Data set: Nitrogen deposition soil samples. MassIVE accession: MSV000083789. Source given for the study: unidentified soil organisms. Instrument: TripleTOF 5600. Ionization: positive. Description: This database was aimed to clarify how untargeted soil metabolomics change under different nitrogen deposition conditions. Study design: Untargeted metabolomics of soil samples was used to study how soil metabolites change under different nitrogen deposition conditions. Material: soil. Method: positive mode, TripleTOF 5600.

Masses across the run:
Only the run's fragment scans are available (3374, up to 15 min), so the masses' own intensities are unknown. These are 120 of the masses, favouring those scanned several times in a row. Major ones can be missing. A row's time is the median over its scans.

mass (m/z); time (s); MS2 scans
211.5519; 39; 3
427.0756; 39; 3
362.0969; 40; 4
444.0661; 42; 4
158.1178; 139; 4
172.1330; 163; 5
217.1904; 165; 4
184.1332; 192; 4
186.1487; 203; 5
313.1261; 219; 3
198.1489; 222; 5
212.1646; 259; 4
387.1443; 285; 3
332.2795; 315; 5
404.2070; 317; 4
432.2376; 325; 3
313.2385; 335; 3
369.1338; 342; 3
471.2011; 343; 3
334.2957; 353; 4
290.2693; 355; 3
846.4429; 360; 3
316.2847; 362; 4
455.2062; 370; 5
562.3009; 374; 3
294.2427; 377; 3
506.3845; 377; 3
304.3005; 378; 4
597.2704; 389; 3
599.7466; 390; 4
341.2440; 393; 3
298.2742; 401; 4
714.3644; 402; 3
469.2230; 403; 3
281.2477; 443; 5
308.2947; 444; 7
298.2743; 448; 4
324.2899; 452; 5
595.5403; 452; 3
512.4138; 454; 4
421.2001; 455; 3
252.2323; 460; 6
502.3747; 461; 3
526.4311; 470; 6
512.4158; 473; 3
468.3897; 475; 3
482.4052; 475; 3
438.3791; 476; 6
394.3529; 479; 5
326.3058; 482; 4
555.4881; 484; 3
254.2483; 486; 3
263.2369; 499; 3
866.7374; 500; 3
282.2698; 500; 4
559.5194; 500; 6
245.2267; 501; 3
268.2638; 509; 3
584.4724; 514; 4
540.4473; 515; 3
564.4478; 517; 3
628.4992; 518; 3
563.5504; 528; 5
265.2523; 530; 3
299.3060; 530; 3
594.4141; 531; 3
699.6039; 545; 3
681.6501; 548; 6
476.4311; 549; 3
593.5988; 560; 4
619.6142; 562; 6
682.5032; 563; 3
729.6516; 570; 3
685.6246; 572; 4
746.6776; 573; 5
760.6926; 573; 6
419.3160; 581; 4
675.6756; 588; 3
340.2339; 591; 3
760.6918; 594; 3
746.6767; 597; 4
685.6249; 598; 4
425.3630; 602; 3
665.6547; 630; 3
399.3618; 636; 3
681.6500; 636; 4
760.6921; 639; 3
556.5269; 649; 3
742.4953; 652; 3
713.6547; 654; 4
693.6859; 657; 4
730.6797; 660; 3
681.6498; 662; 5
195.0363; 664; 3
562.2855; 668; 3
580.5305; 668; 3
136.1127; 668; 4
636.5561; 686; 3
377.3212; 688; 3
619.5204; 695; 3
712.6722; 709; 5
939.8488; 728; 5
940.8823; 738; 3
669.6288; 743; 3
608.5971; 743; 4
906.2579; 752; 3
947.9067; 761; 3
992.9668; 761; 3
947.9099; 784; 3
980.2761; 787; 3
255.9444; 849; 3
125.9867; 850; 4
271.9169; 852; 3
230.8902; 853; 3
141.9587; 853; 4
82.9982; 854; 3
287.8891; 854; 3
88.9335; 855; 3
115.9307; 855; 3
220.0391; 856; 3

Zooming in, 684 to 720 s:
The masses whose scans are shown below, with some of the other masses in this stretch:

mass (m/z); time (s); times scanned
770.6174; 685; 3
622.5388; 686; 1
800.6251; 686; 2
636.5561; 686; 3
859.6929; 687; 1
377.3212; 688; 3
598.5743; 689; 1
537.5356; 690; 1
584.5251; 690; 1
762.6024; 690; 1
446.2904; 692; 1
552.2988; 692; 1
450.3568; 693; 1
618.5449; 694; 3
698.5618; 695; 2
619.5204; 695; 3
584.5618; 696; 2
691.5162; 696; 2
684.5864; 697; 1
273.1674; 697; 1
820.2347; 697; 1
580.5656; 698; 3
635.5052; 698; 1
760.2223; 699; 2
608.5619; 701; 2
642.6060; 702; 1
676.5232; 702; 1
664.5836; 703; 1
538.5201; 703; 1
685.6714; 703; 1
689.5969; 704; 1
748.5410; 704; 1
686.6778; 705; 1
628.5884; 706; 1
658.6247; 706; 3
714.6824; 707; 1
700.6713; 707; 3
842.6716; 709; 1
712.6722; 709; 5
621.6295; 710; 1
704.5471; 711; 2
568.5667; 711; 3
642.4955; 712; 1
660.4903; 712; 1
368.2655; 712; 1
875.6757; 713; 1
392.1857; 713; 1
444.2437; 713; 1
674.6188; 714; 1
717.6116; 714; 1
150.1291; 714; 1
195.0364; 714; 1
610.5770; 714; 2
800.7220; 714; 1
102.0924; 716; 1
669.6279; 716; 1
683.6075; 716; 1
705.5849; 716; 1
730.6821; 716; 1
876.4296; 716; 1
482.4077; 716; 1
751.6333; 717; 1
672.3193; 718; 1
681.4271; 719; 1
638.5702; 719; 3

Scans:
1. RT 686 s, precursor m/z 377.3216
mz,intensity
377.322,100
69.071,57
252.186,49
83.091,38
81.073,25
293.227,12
Ion formula probably C28H41+. A better scan would help confirm this.
Peak assignments:
- 69.071 C5H9+
- 293.227 C22H29+ (loss of C6H12)
- 377.322 C28H41+ (precursor)

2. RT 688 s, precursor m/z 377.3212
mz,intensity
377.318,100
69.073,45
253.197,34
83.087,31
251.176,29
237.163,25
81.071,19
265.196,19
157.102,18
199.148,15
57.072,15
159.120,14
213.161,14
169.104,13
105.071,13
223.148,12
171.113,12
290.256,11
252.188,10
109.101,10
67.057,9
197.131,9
Ion formula probably C28H41+. Class: Steroids and steroid derivatives.
Peak assignments:
- 81.071 C6H9+
- 83.087 C6H11+
- 105.071 C8H9+
- 109.101 C8H13+
- 157.102 C12H13+
- 197.131 C15H17+
- 199.148 C15H19+
- 223.148 C17H19+
- 237.163 C18H21+
- 253.197 C19H25+
- 265.196 C20H25+
- 377.318 C28H41+ (precursor)
Chance of each structure for C28H44O2 [M+H-2H2O]+:
- 5,6-Epoxyergosterol, CC(C)C(C)C=CC(C)C1CCC2C3=CC4OC45CC(O)CCC5(C)C3CCC21C: 0.21
- not listed: 0.79

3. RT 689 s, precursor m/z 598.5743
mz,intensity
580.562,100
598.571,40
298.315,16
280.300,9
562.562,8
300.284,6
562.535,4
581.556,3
A weak lead: Cer 37:0;O3, C37H75NO4, [M+H]+.
Peak assignments:
- 280.300 C19H38N+
- 580.562 C37H74NO3+ (loss of H2O)
- 598.571 C37H76NO4+ (precursor)

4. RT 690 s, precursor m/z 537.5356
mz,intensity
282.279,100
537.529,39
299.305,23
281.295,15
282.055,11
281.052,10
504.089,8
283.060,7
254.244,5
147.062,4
[M+H]+ of C34H68N2O2; probably N-[2-(hexadecanoylamino)ethyl]hexadecanamide, CCCCCCCCCCCCCCCC(=O)NCCNC(=O)CCCCCCCCCCCCCCC or a near isomer.
Peak assignments:
- 281.295 C18H37N2+
- 282.279 C18H36NO+
- 299.305 C18H39N2O+

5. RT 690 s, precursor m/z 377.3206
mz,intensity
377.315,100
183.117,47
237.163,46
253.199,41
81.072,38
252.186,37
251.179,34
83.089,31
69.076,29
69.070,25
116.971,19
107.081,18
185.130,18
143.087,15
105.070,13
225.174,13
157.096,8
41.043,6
Small ions: 105.070 C8H9+, 69.070 C5H9+. No formula scored well. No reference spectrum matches.

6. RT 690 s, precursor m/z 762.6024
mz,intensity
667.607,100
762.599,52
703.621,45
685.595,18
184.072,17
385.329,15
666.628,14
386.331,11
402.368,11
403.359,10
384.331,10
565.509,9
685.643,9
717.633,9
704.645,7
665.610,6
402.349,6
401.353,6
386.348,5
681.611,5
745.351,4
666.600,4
Ion formula probably C42H85NO8P+.
Peak assignments:
- 184.072 C5H15NO4P+
- 385.329 C23H45O4+
- 403.359 C27H47O2+
- 665.610 C42H81O5+ (loss of H4NO3P)
- 762.599 C42H85NO8P+ (precursor)

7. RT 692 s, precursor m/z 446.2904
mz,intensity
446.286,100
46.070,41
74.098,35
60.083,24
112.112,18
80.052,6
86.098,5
Small ions: 112.112 C7H14N+, 86.098 C5H12N+, 74.098 C4H12N+. No formula scored well. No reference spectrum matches.

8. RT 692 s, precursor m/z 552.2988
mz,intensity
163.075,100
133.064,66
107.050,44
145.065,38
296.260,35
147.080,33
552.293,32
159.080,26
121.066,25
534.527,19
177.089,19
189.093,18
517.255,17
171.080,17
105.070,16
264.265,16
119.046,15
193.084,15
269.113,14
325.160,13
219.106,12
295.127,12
Ion formula probably C32H42NO7+.
Peak assignments:
- 105.070 C8H9+
- 107.050 C7H7O+
- 121.066 C8H9O+
- 133.064 C9H9O+
- 145.065 C10H9O+
- 147.080 C10H11O+
- 159.080 C11H11O+
- 163.075 C10H11O2+
- 171.080 C12H11O+
- 296.260 C18H34NO2+
- 517.255 C32H37O6+ (loss of H2O + NH3)
- 552.293 C32H42NO7+ (precursor)

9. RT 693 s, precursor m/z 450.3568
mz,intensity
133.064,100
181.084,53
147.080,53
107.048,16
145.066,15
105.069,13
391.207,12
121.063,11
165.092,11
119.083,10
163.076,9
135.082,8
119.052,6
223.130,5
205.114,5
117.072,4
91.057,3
Ion formula probably C27H48NO4+.
Peak assignments:
- 105.069 C8H9+
- 107.048 C7H7O+
- 133.064 C9H9O+
- 135.082 C9H11O+
- 145.066 C10H9O+
- 147.080 C10H11O+
- 163.076 C10H11O2+
- 165.092 C10H13O2+

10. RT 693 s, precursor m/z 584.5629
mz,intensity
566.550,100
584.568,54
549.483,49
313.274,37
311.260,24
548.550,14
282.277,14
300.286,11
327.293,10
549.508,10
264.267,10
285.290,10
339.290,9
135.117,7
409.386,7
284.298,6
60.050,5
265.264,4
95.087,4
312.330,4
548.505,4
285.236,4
Likely formula C36H73NO4 ([M+H]+, ion C36H74NO4+). A better scan would help confirm this.
Peak assignments:
- 95.087 C7H11+
- 135.117 C10H15+
- 264.267 C18H34N+
- 282.277 C18H36NO+
- 311.260 C19H35O3+
- 313.274 C19H37O3+
- 566.550 C36H72NO3+ (loss of H2O)
- 584.568 C36H74NO4+ (precursor)

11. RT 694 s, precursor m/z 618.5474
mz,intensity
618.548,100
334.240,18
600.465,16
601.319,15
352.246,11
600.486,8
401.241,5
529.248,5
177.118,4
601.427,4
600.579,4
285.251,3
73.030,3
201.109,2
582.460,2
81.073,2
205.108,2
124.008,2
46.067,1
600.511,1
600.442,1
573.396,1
Ion formula probably C39H72NO4+. This ion alone may not settle the call.

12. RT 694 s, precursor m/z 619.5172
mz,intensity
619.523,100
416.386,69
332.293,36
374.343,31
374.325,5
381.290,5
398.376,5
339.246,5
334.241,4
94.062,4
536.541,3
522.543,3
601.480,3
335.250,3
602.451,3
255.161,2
Likely formula C41H66N2O2 ([M+H]+, ion C41H67N2O2+).
Peak assignments:
- 332.293 C22H38NO+
- 335.250 C23H31N2+
- 339.246 C22H31N2O+
- 374.343 C25H44NO+
- 381.290 C25H37N2O+
- 398.376 C28H48N+
- 416.386 C28H50NO+
- 619.523 C41H67N2O2+ (precursor)
Chance of each structure for C41H66N2O2 [M+H]+:
- CCCCCCCCCCCCCCCC(=O)N(C(=O)Nc1c(C(C)C)cccc1C(C)C)c1c(C(C)C)cccc1C(C)C (in silico): 0.16
- not listed: 0.84

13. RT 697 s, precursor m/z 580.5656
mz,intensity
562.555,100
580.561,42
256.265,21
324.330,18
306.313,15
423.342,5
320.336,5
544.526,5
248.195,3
A weak lead: Cer 37:1;O2, C37H73NO3, [M+H]+.
Peak assignments:
- 256.265 C16H34NO+
- 306.313 C21H40N+
- 562.555 C37H72NO2+ (loss of H2O)
- 580.561 C37H74NO3+ (precursor)

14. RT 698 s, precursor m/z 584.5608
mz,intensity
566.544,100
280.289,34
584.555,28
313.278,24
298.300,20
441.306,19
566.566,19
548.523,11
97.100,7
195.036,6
Ion formula probably C36H74NO4+.

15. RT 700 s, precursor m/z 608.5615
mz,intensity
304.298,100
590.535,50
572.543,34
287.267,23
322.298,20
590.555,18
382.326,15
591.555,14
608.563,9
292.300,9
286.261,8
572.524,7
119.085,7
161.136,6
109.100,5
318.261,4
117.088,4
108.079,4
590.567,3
A weak lead: Cer 38:2;O3, C38H73NO4, [M+H]+.
Peak assignments:
- 109.100 C8H13+
- 119.085 C9H11+
- 292.300 C20H38N+
- 304.298 C21H38N+
- 318.261 C17H36NO4+
- 572.543 C38H70NO2+ (loss of 2 H2O)
- 590.555 C38H72NO3+ (loss of H2O)
- 608.563 C38H74NO4+ (precursor)

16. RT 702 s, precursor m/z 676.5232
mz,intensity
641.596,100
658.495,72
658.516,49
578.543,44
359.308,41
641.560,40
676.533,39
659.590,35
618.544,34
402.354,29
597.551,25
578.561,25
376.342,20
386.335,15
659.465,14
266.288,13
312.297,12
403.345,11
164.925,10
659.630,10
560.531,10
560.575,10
Losses from the precursor: H2O to 658.516, H3PO4 to 578.543. No formula scored well. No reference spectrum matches.

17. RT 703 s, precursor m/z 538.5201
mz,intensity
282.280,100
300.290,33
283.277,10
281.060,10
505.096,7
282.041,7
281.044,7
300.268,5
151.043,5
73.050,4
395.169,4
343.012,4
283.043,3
Likely formula C34H67NO3 ([M+H]+, ion C34H68NO3+).
Peak assignments:
- 282.280 C18H36NO+
- 300.290 C18H38NO2+
Chance of each structure for C34H67NO3 [M+H]+:
- 2-(hexadecanoylamino)ethyl hexadecanoate, CCCCCCCCCCCCCCCC(=O)NCCOC(=O)CCCCCCCCCCCCCCC: 0.25
- N-hexadecanoyl-N-(2-hydroxyethyl)hexadecanamide, CCCCCCCCCCCCCCCC(=O)N(CCO)C(=O)CCCCCCCCCCCCCCC: 0.06
- not listed: 0.69

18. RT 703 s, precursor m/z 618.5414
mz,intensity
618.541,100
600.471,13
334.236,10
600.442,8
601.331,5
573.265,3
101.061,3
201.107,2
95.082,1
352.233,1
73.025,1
The ion is C37H73NNaO4+. This ion alone may not settle the call.

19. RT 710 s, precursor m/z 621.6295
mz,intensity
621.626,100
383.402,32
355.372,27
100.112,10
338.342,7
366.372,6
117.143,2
Likely formula C40H80N2O2 ([M+H]+, ion C40H81N2O2+).
Peak assignments:
- 100.112 C6H14N+
- 338.342 C22H44NO+
- 366.372 C24H48NO+
- 383.402 C24H51N2O+
- 621.626 C40H81N2O2+ (precursor)
Chance of each structure for C40H80N2O2 [M+H]+:
- CCCCCCCCCCCCCCCCCC(=O)NCCCCCCNC(=O)CCCCCCCCCCCCCCC (in silico): 0.19
- N-[(5R)-5-(hexadecanoylamino)hexyl]octadecanamide, CCCCCCCCCCCCCCCCCC(=O)NCCCCC(C)NC(=O)CCCCCCCCCCCCCCC: 0.07
- N-[(2R)-6-(hexadecanoylamino)hexan-2-yl]octadecanamide, CCCCCCCCCCCCCCCCCC(=O)NC(C)CCCCNC(=O)CCCCCCCCCCCCCCC: 0.04
- not listed: 0.70

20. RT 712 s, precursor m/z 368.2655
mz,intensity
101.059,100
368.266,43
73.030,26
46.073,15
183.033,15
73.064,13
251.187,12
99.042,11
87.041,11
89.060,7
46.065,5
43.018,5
Small ions: 89.060 C4H9O2+, 46.065 C2H8N+. No formula scored well. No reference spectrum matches.

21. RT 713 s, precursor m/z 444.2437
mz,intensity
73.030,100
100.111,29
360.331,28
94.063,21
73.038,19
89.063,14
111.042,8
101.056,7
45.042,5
Small ions: 100.111 C6H14N+, 73.038 C2H5N2O+, 73.030 C3H5O2+. No formula scored well. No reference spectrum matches.

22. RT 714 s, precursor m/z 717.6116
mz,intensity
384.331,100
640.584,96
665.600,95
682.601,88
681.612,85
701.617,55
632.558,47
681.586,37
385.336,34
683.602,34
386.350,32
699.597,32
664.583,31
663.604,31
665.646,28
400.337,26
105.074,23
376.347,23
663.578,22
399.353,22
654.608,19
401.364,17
Losses from the precursor: H2O to 699.597, 2 H2O to 681.586, 3 H2O to 663.578. No formula scored well. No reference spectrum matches.

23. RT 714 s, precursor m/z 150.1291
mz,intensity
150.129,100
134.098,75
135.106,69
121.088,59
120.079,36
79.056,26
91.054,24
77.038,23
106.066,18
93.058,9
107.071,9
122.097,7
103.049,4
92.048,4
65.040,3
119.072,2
The ion is C10H16N+.
Peak assignments:
- 65.040 C5H5+ (loss of C5H11N)
- 77.038 C6H5+ (loss of C4H11N)
- 79.056 C6H7+ (loss of C4H9N)
- 91.054 C7H7+ (loss of C3H9N)
- 92.048 C6H6N+ (loss of C4H10)
- 106.066 C7H8N+ (loss of C3H8)
- 122.097 C8H12N+ (loss of C2H4)
- 134.098 C9H12N+ (loss of CH4)
- 150.129 C10H16N+ (precursor)

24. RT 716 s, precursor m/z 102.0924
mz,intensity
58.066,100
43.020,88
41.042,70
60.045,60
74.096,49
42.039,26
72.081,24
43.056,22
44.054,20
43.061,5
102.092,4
The ion is C5H12NO+.
Peak assignments:
- 58.066 C3H8N+ (loss of C2H4O)
- 60.045 C2H6NO+ (loss of C3H6)
- 72.081 C4H10N+ (loss of CH2O)
- 74.096 C4H12N+ (loss of CO)
- 102.092 C5H12NO+ (precursor)

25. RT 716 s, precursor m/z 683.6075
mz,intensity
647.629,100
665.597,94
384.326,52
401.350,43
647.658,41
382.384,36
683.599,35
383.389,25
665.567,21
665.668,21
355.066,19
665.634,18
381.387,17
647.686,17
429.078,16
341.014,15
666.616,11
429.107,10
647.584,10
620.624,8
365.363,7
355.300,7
Ion formula probably C44H79N2O3+. This ion alone may not settle the call.

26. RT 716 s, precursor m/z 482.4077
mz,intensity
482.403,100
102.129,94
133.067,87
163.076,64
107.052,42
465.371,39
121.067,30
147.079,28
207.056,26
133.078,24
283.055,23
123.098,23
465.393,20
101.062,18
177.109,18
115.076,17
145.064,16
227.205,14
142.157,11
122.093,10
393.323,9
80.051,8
Small ions: 102.129 C6H16N+, 80.051 C5H6N+. No formula scored well. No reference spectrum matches.

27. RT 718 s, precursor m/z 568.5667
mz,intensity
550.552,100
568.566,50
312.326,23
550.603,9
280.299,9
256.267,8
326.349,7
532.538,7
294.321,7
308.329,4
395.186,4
Likely formula C36H73NO3 ([M+H]+, ion C36H74NO3+).
Peak assignments:
- 280.299 C19H38N+
- 308.329 C21H42N+
- 312.326 C20H42NO+
- 550.552 C36H72NO2+ (loss of H2O)
- 568.566 C36H74NO3+ (precursor)

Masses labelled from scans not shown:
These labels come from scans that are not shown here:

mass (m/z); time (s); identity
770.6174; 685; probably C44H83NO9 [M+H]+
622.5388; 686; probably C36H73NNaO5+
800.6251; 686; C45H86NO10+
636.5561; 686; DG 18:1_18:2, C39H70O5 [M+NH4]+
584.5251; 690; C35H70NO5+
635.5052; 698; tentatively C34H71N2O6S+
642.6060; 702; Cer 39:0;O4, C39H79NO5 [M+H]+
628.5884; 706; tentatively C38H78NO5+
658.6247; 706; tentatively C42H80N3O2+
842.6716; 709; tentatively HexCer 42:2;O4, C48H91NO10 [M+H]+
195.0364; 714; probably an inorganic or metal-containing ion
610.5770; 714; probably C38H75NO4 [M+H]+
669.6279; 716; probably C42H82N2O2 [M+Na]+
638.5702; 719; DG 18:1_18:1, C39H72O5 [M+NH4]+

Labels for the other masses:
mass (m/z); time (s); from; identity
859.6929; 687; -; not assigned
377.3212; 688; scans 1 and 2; tentatively C28H41+
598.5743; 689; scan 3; tentatively Cer 37:0;O3, C37H75NO4 [M+H]+
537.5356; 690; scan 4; likely N-[2-(hexadecanoylamino)ethyl]hexadecanamide or an isomer, C34H68N2O2 [M+H]+, usually a lab contaminant
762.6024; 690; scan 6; tentatively C42H85NO8P+
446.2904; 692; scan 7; not assigned
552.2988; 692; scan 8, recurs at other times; tentatively C32H42NO7+ (perhaps background, or a peak's tail)
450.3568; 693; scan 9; tentatively C27H48NO4+
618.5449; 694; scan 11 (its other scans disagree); tentatively C39H72NO4+
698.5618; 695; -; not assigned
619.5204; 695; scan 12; probably C41H66N2O2 [M+H]+
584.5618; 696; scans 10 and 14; probably C36H73NO4 [M+H]+
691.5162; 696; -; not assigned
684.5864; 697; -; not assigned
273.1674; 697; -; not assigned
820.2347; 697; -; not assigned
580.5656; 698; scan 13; tentatively Cer 37:1;O2, C37H73NO3 [M+H]+
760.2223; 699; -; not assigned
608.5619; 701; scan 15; tentatively Cer 38:2;O3, C38H73NO4 [M+H]+
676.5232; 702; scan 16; not assigned
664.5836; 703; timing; probably [M+Na]+ of the molecule that gives 642.6060 (Cer 39:0;O4)
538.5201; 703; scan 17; probably C34H67NO3 [M+H]+
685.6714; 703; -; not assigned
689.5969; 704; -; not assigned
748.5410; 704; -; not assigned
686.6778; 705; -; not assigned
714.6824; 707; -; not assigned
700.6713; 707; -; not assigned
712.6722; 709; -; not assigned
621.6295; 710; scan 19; probably C40H80N2O2 [M+H]+
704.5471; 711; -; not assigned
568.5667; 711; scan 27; probably C36H73NO3 [M+H]+
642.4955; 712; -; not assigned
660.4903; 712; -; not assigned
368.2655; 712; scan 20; not assigned
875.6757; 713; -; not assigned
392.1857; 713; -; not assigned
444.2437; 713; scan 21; not assigned
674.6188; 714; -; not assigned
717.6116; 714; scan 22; not assigned
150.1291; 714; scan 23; C10H16N+
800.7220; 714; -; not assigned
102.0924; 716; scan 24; C5H12NO+
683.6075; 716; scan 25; tentatively C44H79N2O3+
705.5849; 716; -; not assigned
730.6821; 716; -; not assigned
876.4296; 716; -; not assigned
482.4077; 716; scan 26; not assigned
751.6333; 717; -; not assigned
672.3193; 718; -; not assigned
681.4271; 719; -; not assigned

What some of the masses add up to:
- At 702 s, 2 masses probably come from one molecule, Cer 39:0;O4 (C39H79NO5): 642.6060 [M+H]+ and 664.5836 [M+Na]+.